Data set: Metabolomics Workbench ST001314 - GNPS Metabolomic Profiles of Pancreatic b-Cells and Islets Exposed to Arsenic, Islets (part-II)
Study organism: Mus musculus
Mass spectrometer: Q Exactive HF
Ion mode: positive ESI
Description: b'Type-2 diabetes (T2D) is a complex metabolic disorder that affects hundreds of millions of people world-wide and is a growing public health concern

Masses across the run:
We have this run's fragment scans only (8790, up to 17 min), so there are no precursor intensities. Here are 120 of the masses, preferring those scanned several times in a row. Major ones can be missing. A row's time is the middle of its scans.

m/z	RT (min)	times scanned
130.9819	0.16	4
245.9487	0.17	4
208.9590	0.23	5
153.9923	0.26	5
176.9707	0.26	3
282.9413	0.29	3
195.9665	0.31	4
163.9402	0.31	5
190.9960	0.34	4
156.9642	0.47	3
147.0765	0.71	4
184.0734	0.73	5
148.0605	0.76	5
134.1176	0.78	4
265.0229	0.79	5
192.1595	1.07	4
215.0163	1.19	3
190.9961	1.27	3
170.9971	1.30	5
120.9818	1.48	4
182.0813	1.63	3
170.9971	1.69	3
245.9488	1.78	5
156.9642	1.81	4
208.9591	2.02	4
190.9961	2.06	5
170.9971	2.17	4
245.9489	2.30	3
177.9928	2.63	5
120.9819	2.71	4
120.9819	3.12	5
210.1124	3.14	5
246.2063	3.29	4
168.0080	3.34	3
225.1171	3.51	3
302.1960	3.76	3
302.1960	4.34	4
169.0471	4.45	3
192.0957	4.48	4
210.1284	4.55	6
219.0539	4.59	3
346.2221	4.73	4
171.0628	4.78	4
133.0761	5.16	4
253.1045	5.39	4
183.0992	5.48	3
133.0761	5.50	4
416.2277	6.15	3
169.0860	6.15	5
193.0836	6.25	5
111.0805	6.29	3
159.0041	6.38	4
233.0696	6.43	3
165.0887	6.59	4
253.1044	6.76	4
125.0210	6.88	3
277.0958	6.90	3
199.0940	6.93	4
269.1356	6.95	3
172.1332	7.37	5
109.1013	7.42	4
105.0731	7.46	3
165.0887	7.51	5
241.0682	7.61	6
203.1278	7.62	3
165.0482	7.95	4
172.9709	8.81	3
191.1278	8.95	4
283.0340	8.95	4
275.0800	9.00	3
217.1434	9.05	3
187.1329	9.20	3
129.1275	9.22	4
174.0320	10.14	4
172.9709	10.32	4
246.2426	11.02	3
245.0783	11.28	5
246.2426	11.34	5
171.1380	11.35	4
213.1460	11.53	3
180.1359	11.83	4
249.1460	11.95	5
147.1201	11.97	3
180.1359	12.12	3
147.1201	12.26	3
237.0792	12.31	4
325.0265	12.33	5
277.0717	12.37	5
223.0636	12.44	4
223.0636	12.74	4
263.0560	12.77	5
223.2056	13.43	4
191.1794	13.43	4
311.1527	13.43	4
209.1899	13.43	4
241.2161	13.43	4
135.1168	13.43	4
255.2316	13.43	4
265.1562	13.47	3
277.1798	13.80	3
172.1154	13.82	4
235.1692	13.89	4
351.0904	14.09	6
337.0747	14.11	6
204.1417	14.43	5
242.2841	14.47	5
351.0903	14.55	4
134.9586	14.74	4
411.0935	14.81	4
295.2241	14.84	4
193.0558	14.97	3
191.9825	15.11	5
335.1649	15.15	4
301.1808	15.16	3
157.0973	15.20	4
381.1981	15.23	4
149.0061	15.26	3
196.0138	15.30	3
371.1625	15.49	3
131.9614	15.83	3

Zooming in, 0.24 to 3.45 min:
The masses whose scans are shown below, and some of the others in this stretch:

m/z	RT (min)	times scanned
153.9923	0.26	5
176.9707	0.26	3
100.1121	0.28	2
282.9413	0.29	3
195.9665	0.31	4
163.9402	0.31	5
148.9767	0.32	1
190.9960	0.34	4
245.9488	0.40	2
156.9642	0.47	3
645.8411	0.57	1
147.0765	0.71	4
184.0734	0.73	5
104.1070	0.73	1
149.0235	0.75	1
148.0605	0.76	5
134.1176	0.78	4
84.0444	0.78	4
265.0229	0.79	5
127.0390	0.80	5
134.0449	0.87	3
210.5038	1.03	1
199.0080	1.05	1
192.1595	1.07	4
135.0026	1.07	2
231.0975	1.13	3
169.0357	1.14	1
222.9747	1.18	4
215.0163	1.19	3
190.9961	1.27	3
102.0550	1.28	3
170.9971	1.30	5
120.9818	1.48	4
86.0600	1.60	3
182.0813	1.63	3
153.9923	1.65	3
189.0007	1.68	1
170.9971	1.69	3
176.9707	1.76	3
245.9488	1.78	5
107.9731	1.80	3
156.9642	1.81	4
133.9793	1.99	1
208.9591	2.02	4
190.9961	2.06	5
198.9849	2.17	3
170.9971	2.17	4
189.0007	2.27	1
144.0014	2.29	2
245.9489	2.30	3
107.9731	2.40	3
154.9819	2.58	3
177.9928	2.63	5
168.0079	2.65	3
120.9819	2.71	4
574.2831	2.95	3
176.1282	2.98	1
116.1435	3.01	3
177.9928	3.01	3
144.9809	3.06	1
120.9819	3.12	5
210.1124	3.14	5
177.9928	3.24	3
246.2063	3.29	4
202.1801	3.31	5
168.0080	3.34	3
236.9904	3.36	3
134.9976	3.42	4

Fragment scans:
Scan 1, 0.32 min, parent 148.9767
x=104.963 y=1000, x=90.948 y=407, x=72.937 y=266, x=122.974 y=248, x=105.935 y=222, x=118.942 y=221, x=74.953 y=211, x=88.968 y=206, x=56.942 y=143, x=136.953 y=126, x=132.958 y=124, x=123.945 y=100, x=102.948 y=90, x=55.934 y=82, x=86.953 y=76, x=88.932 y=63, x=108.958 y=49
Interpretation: Reads as inorganic or metal-containing ion.

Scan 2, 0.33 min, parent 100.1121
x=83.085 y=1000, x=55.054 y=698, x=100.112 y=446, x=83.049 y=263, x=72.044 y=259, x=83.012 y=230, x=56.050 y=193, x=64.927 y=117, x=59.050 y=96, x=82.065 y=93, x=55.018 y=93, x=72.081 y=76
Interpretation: C6H14N+; most likely C6H13N as [M+H]+. No structure assigned. Class: Organonitrogen compounds.
Peak formulas, by exact mass: 100.112 = precursor; 83.085 = C6H11+ (NH3 lost); 72.081 = C4H10N+ (C2H4 lost); 56.050 = C3H6N+ (C3H8 lost); 55.054 = C4H7+ (C2H7N lost)
Chance of each structure for C6H13N [M+H]+: Cyclohexylamine, NC1CCCCC1, p=40%; none of these, p=60%

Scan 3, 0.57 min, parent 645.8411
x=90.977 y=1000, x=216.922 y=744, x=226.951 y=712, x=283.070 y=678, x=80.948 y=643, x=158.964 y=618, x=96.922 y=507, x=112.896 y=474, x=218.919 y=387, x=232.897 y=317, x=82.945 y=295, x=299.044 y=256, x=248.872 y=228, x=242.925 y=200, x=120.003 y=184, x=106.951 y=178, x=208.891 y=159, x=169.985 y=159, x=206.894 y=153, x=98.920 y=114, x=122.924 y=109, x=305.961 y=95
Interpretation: Reads as inorganic or metal-containing ion.

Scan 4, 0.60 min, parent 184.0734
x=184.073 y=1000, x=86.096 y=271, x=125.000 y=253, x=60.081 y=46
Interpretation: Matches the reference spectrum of Phosphocholine. Formula C5H15NO4P, ion [M]+, structure C[N+](C)(C)CCOP(=O)(O)O. Compound class: Organic nitrogen compounds / Organonitrogen compounds.
Peak formulas, by exact mass: 184.073 = precursor; 125.000 = C2H6O4P+ (C3H9N lost); 86.096 = C5H12N+ (H3PO4 lost); 60.081 = C3H10N+ protonated trimethylamine

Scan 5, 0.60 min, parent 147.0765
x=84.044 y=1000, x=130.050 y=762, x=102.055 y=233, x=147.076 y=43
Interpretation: [M+H]+ of C5H10N2O3: Glutamine, NC(=O)CCC(N)C(=O)O. Class: Carboxylic acids and derivatives.
Peak formulas, by exact mass: 147.076 = precursor; 130.050 = C5H8NO3+ (NH3 lost); 102.055 = C4H8NO2+ (CH3NO lost); 84.044 = C4H6NO+ (CH5NO2 lost)
Chance of each structure for C5H10N2O3 [M+H]+: Glutamine, NC(=O)CCC(N)C(=O)O, p=91%; none of these, p=9%

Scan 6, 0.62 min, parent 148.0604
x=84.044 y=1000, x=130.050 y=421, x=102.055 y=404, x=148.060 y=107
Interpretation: Level 2: glutamic acid | C5H9NO4 | [M+H]+ | NC(CCC(=O)O)C(=O)O. Compound class: Carboxylic acids and derivatives.
Peak formulas, by exact mass: 148.060 = precursor; 130.050 = C5H8NO3+ (H2O lost); 102.055 = C4H8NO2+ (CH2O2 lost); 84.044 = C4H6NO+ (CH2O2 + H2O lost)

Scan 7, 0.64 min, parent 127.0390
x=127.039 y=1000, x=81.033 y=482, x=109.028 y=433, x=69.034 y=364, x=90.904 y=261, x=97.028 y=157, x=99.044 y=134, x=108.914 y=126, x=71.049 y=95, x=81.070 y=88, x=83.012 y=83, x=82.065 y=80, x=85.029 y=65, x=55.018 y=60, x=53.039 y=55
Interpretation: The ion is C6H7O3+.
Peak formulas, by exact mass: 127.039 = precursor; 109.028 = C6H5O2+ (H2O lost); 99.044 = C5H7O2+ (CO lost); 97.028 = C5H5O2+ (CH2O lost); 85.029 = C4H5O2+ (C2H2O lost); 83.012 = C4H3O2+ (C2H4O lost); 81.033 = C5H5O+ (CH2O2 lost); 71.049 = C4H7O+ (C2O2 lost); 69.034 = C4H5O+ (C2H2O2 lost); 55.018 = C3H3O+ (C3H4O2 lost); 53.039 = C4H5+ (C2H2O3 lost)

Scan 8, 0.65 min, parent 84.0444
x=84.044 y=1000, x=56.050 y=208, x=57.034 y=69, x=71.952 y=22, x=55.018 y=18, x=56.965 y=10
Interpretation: The ion is C4H6NO+. Possibly formed in the source.
Peak formulas, by exact mass: 84.044 = precursor; 57.034 = C3H5O+ (HCN lost); 56.050 = C3H6N+ (CO lost); 55.018 = C3H3O+ (CH3N lost)

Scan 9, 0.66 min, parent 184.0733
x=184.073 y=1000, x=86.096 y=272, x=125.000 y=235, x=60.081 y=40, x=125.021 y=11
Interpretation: [M]+ of C5H15NO4P: Phosphocholine, C[N+](C)(C)CCOP(=O)([O-])O.
Peak formulas, by exact mass: 184.073 = precursor; 125.000 = C2H6O4P+ (C3H9N lost); 86.096 = C5H12N+ (H3PO4 lost); 60.081 = C3H10N+ protonated trimethylamine
Chance of each structure for C5H14NO4P [M]+: Phosphocholine, C[N+](C)(C)CCOP(=O)([O-])O, p=96%; none of these, p=4%

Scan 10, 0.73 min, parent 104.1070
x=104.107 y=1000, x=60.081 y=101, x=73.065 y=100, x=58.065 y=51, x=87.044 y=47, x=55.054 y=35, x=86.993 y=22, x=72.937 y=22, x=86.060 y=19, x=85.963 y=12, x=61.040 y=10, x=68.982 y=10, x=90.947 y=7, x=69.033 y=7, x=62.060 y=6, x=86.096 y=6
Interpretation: Tentatively Choline, C[N+](C)(C)CCO (C5H14NO, [M]+).
Peak formulas, by exact mass: 104.107 = precursor; 86.096 = C5H12N+ (H2O lost); 73.065 = C4H9O+ (CH5N lost); 62.060 = C2H8NO+ (C3H6 lost); 60.081 = C3H10N+ (C2H4O lost); 58.065 = C3H8N+ (C2H6O lost); 55.054 = C4H7+
Chance of each structure for C5H14NO [M]+: Choline, C[N+](C)(C)CCO, p=53%; none of these, p=47%

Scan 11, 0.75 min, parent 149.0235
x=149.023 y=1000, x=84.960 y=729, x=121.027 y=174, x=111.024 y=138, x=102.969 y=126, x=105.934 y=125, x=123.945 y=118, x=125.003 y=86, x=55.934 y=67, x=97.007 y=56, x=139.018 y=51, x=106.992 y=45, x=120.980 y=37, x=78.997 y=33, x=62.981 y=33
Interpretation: Reads as inorganic or metal-containing ion. A better scan would help confirm this.

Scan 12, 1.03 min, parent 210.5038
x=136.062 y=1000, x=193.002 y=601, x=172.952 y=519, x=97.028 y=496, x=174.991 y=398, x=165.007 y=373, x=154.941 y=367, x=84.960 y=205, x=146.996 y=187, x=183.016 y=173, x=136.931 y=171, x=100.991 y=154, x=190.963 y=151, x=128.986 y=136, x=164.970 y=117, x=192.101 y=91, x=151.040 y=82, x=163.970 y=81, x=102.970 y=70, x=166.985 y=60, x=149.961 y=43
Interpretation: No formula scored well. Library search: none.

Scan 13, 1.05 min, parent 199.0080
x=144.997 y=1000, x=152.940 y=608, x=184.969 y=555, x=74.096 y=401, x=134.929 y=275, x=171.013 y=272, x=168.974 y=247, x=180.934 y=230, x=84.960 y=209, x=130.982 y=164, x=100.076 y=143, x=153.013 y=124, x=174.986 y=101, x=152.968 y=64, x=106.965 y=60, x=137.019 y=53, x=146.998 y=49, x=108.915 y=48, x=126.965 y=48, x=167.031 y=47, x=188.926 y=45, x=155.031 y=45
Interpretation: Precursor loses CO to 171.013. No formula scored well. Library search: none.

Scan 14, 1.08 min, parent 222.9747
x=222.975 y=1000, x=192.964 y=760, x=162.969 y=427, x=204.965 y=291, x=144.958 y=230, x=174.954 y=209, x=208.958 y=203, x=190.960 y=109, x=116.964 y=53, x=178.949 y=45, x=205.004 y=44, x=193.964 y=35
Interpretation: Reads as inorganic or metal-containing ion.

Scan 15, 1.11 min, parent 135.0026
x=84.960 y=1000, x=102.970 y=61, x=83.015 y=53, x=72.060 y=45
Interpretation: Reads as inorganic or metal-containing ion.

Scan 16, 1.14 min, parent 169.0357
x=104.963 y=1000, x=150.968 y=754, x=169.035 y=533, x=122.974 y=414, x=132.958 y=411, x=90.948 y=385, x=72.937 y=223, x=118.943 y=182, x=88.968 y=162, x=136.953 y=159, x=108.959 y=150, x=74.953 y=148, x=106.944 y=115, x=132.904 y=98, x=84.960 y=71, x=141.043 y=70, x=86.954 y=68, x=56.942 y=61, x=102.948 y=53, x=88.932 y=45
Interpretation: Reads as inorganic or metal-containing ion.

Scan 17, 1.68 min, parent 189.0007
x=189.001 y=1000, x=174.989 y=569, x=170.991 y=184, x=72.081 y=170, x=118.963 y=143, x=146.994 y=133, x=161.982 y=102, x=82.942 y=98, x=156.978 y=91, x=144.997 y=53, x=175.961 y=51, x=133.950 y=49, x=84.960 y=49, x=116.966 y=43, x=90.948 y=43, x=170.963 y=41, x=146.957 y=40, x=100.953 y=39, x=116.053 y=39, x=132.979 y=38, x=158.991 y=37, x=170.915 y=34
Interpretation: Precursor loses H2O to 170.991. No formula scored well. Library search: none.

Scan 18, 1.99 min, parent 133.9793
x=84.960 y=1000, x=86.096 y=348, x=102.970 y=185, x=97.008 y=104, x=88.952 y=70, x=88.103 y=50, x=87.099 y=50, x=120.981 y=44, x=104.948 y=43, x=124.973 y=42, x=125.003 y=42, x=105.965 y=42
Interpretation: Reads as inorganic or metal-containing ion.

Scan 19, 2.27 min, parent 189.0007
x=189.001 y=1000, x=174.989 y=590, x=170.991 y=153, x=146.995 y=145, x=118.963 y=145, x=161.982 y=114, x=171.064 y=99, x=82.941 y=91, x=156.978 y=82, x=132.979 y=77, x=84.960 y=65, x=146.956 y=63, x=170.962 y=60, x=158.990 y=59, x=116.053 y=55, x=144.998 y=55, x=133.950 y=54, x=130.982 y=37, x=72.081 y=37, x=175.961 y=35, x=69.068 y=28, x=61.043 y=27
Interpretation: Precursor loses H2O to 170.991. No formula scored well. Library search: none.

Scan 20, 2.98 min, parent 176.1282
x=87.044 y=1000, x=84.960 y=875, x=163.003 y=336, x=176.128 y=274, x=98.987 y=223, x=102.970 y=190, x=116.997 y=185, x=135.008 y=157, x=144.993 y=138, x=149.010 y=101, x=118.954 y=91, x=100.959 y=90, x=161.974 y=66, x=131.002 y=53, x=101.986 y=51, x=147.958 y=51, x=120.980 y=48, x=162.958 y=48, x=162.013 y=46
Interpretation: Ion formula probably C8H18NO3+. Some main peaks are unassigned, so the spectrum may be mixed.

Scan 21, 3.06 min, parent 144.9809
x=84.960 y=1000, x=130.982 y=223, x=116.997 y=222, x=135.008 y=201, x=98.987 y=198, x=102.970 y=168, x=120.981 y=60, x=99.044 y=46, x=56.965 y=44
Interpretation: Reads as inorganic or metal-containing ion.

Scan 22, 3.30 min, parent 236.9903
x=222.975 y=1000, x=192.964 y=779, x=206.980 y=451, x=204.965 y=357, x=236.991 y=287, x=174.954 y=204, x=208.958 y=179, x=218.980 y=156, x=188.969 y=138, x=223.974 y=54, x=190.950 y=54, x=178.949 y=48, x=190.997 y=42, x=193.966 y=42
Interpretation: Reads as inorganic or metal-containing ion.

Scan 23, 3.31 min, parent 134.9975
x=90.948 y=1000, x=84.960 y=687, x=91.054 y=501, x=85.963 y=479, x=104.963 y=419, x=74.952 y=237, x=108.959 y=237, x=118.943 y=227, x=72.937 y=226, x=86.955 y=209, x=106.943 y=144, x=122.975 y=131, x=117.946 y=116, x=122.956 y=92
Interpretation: Reads as inorganic or metal-containing ion.

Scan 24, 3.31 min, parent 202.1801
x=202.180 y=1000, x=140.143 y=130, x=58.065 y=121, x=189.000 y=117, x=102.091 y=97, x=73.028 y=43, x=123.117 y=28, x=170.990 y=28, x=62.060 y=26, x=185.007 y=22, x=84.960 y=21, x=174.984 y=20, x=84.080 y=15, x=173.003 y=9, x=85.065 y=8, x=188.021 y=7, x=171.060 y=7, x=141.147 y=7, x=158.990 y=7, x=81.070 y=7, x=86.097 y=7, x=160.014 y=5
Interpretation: C11H24NO2+; most likely C11H23NO2 as [M+H]+. No structure assigned.
Peak formulas, by exact mass: 202.180 = precursor; 140.143 = C9H18N+ (C2H6O2 lost); 123.117 = C9H15+; 102.091 = C5H12NO+; 86.097 = C5H12N+; 85.065 = C5H9O+; 84.080 = C5H10N+; 81.070 = C6H9+; 73.028 = C3H5O2+; 62.060 = C2H8NO+; 58.065 = C3H8N+
Chance of each structure for C11H23NO2 [M+H]+: 4-Hydroxy-1-(2-hydroxyethyl)-2,2,6,6-tetramethylpiperidine, CC1(C)CC(O)CC(C)(C)N1CCO, p=19%; 1-(1-hydroxyethyl)-2,2,6,6-tetramethylpiperidin-4-ol, CC(O)N1C(C)(C)CC(O)CC1(C)C, p=16%; none of these, p=65%

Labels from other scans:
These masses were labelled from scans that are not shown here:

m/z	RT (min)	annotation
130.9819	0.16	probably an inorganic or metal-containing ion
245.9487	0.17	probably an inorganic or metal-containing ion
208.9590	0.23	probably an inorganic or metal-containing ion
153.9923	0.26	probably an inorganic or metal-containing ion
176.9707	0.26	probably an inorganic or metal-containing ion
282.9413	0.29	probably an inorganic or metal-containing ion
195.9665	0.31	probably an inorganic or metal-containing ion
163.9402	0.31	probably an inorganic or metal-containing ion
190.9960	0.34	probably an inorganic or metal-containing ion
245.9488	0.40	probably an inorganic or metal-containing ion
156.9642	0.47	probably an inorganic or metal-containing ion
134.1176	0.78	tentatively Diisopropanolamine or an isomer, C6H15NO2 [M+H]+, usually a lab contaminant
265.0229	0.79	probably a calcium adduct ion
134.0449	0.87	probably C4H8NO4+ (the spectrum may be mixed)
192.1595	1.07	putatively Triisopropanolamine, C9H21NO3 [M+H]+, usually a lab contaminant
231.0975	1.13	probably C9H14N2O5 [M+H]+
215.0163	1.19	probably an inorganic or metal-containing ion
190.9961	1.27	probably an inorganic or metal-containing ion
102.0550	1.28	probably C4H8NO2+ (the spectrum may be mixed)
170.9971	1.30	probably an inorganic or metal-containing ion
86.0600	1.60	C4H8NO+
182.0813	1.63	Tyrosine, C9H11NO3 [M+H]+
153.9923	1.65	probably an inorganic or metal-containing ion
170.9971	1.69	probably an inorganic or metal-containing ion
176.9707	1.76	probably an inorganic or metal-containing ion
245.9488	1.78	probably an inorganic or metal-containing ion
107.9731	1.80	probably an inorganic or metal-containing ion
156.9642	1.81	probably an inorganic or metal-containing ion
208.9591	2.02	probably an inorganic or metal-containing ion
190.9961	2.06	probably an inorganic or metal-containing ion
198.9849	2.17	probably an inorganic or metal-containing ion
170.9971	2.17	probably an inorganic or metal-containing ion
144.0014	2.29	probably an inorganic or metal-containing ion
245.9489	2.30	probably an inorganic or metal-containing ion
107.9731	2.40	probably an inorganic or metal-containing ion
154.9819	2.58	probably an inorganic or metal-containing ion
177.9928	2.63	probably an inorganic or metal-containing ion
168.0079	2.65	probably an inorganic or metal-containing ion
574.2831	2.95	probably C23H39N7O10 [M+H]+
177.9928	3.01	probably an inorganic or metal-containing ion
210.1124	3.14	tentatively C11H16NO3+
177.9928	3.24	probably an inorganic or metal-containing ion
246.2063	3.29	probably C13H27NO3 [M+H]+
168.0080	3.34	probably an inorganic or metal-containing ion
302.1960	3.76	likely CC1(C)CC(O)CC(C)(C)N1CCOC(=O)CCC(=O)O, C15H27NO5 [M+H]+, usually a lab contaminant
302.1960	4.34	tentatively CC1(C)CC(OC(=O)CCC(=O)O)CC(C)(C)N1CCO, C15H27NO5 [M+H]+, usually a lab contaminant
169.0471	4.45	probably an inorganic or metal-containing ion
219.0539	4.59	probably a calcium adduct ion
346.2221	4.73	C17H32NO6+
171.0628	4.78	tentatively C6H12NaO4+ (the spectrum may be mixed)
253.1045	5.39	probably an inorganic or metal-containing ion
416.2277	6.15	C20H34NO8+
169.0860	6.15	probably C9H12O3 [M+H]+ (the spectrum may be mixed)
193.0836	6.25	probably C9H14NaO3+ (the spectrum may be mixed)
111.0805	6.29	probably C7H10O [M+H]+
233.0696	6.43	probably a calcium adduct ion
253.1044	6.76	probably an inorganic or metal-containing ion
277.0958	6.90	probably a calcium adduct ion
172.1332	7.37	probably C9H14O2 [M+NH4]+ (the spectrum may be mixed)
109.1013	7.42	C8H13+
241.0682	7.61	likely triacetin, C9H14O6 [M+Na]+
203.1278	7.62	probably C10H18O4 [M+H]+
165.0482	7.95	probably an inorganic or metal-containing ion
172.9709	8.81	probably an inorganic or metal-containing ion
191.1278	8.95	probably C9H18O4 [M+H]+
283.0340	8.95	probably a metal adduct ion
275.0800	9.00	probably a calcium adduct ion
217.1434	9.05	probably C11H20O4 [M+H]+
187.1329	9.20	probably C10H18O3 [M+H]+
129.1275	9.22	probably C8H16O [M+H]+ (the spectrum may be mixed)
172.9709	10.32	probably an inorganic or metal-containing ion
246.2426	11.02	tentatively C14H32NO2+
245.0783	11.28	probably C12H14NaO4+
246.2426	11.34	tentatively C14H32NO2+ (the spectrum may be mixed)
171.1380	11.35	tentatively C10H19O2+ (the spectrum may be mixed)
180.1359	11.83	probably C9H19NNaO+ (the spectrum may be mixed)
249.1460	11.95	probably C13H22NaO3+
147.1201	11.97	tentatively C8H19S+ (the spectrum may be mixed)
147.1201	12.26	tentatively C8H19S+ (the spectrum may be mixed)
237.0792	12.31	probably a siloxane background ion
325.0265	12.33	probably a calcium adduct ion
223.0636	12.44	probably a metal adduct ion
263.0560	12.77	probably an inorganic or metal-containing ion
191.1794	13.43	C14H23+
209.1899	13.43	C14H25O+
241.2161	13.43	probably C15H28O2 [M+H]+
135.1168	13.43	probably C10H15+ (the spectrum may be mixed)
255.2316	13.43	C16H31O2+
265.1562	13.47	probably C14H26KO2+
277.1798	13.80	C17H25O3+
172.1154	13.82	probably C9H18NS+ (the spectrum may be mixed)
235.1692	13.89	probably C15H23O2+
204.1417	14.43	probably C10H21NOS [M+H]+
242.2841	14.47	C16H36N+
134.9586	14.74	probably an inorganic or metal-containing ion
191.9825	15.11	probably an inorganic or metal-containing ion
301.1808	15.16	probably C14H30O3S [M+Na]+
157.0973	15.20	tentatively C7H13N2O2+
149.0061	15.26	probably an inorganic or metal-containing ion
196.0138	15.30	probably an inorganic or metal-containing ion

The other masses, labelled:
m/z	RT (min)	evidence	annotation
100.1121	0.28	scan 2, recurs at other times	probably C6H13N [M+H]+ (perhaps background, or a peak's tail)
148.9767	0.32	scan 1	probably an inorganic or metal-containing ion
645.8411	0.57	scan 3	probably an inorganic or metal-containing ion
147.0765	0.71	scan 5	Glutamine, C5H10N2O3 [M+H]+
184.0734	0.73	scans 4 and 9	putatively Phosphocholine, C5H15NO4P [M]+
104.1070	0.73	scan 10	tentatively Choline, C5H14NO [M]+
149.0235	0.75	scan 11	probably an inorganic or metal-containing ion
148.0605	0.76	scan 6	putatively glutamic acid, C5H9NO4 [M+H]+
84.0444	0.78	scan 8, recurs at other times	C4H6NO+ (perhaps background, or a peak's tail)
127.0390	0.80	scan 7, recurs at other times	C6H7O3+ (perhaps background, or a peak's tail)
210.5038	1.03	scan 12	unknown
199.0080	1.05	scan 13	unknown
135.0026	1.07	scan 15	probably an inorganic or metal-containing ion
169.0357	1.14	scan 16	probably an inorganic or metal-containing ion
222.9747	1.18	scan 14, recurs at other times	probably an inorganic or metal-containing ion (perhaps background, or a peak's tail)
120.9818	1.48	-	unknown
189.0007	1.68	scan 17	unknown
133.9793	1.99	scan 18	probably an inorganic or metal-containing ion
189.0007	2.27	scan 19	unknown
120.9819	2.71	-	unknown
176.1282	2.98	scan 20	tentatively C8H18NO3+ (the spectrum may be mixed)
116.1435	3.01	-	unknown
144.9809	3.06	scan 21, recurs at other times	probably an inorganic or metal-containing ion (perhaps background, or a peak's tail)
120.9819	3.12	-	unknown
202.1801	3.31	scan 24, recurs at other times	probably C11H23NO2 [M+H]+ (perhaps background, or a peak's tail)
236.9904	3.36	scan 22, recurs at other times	probably an inorganic or metal-containing ion (perhaps background, or a peak's tail)
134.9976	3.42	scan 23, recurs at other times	probably an inorganic or metal-containing ion (perhaps background, or a peak's tail)
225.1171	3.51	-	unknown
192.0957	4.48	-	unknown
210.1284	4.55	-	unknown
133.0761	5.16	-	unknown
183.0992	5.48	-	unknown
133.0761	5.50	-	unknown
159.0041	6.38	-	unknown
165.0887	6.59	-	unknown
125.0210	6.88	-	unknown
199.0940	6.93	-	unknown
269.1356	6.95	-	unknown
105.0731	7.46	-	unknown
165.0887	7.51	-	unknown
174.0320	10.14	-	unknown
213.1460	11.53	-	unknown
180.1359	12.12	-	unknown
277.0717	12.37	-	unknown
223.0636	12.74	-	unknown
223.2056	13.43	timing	probably [M+H-H2O]+ of the molecule that gives 241.2161 (C15H28O2)
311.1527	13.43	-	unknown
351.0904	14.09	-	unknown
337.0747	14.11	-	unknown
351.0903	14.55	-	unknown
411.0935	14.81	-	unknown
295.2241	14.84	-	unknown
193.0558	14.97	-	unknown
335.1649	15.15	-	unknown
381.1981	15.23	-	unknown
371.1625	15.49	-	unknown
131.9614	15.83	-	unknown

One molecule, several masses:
- At 13.43 min, 2 masses probably come from one molecule, C15H28O2: 241.2161 [M+H]+ and 223.2056 [M+H-H2O]+.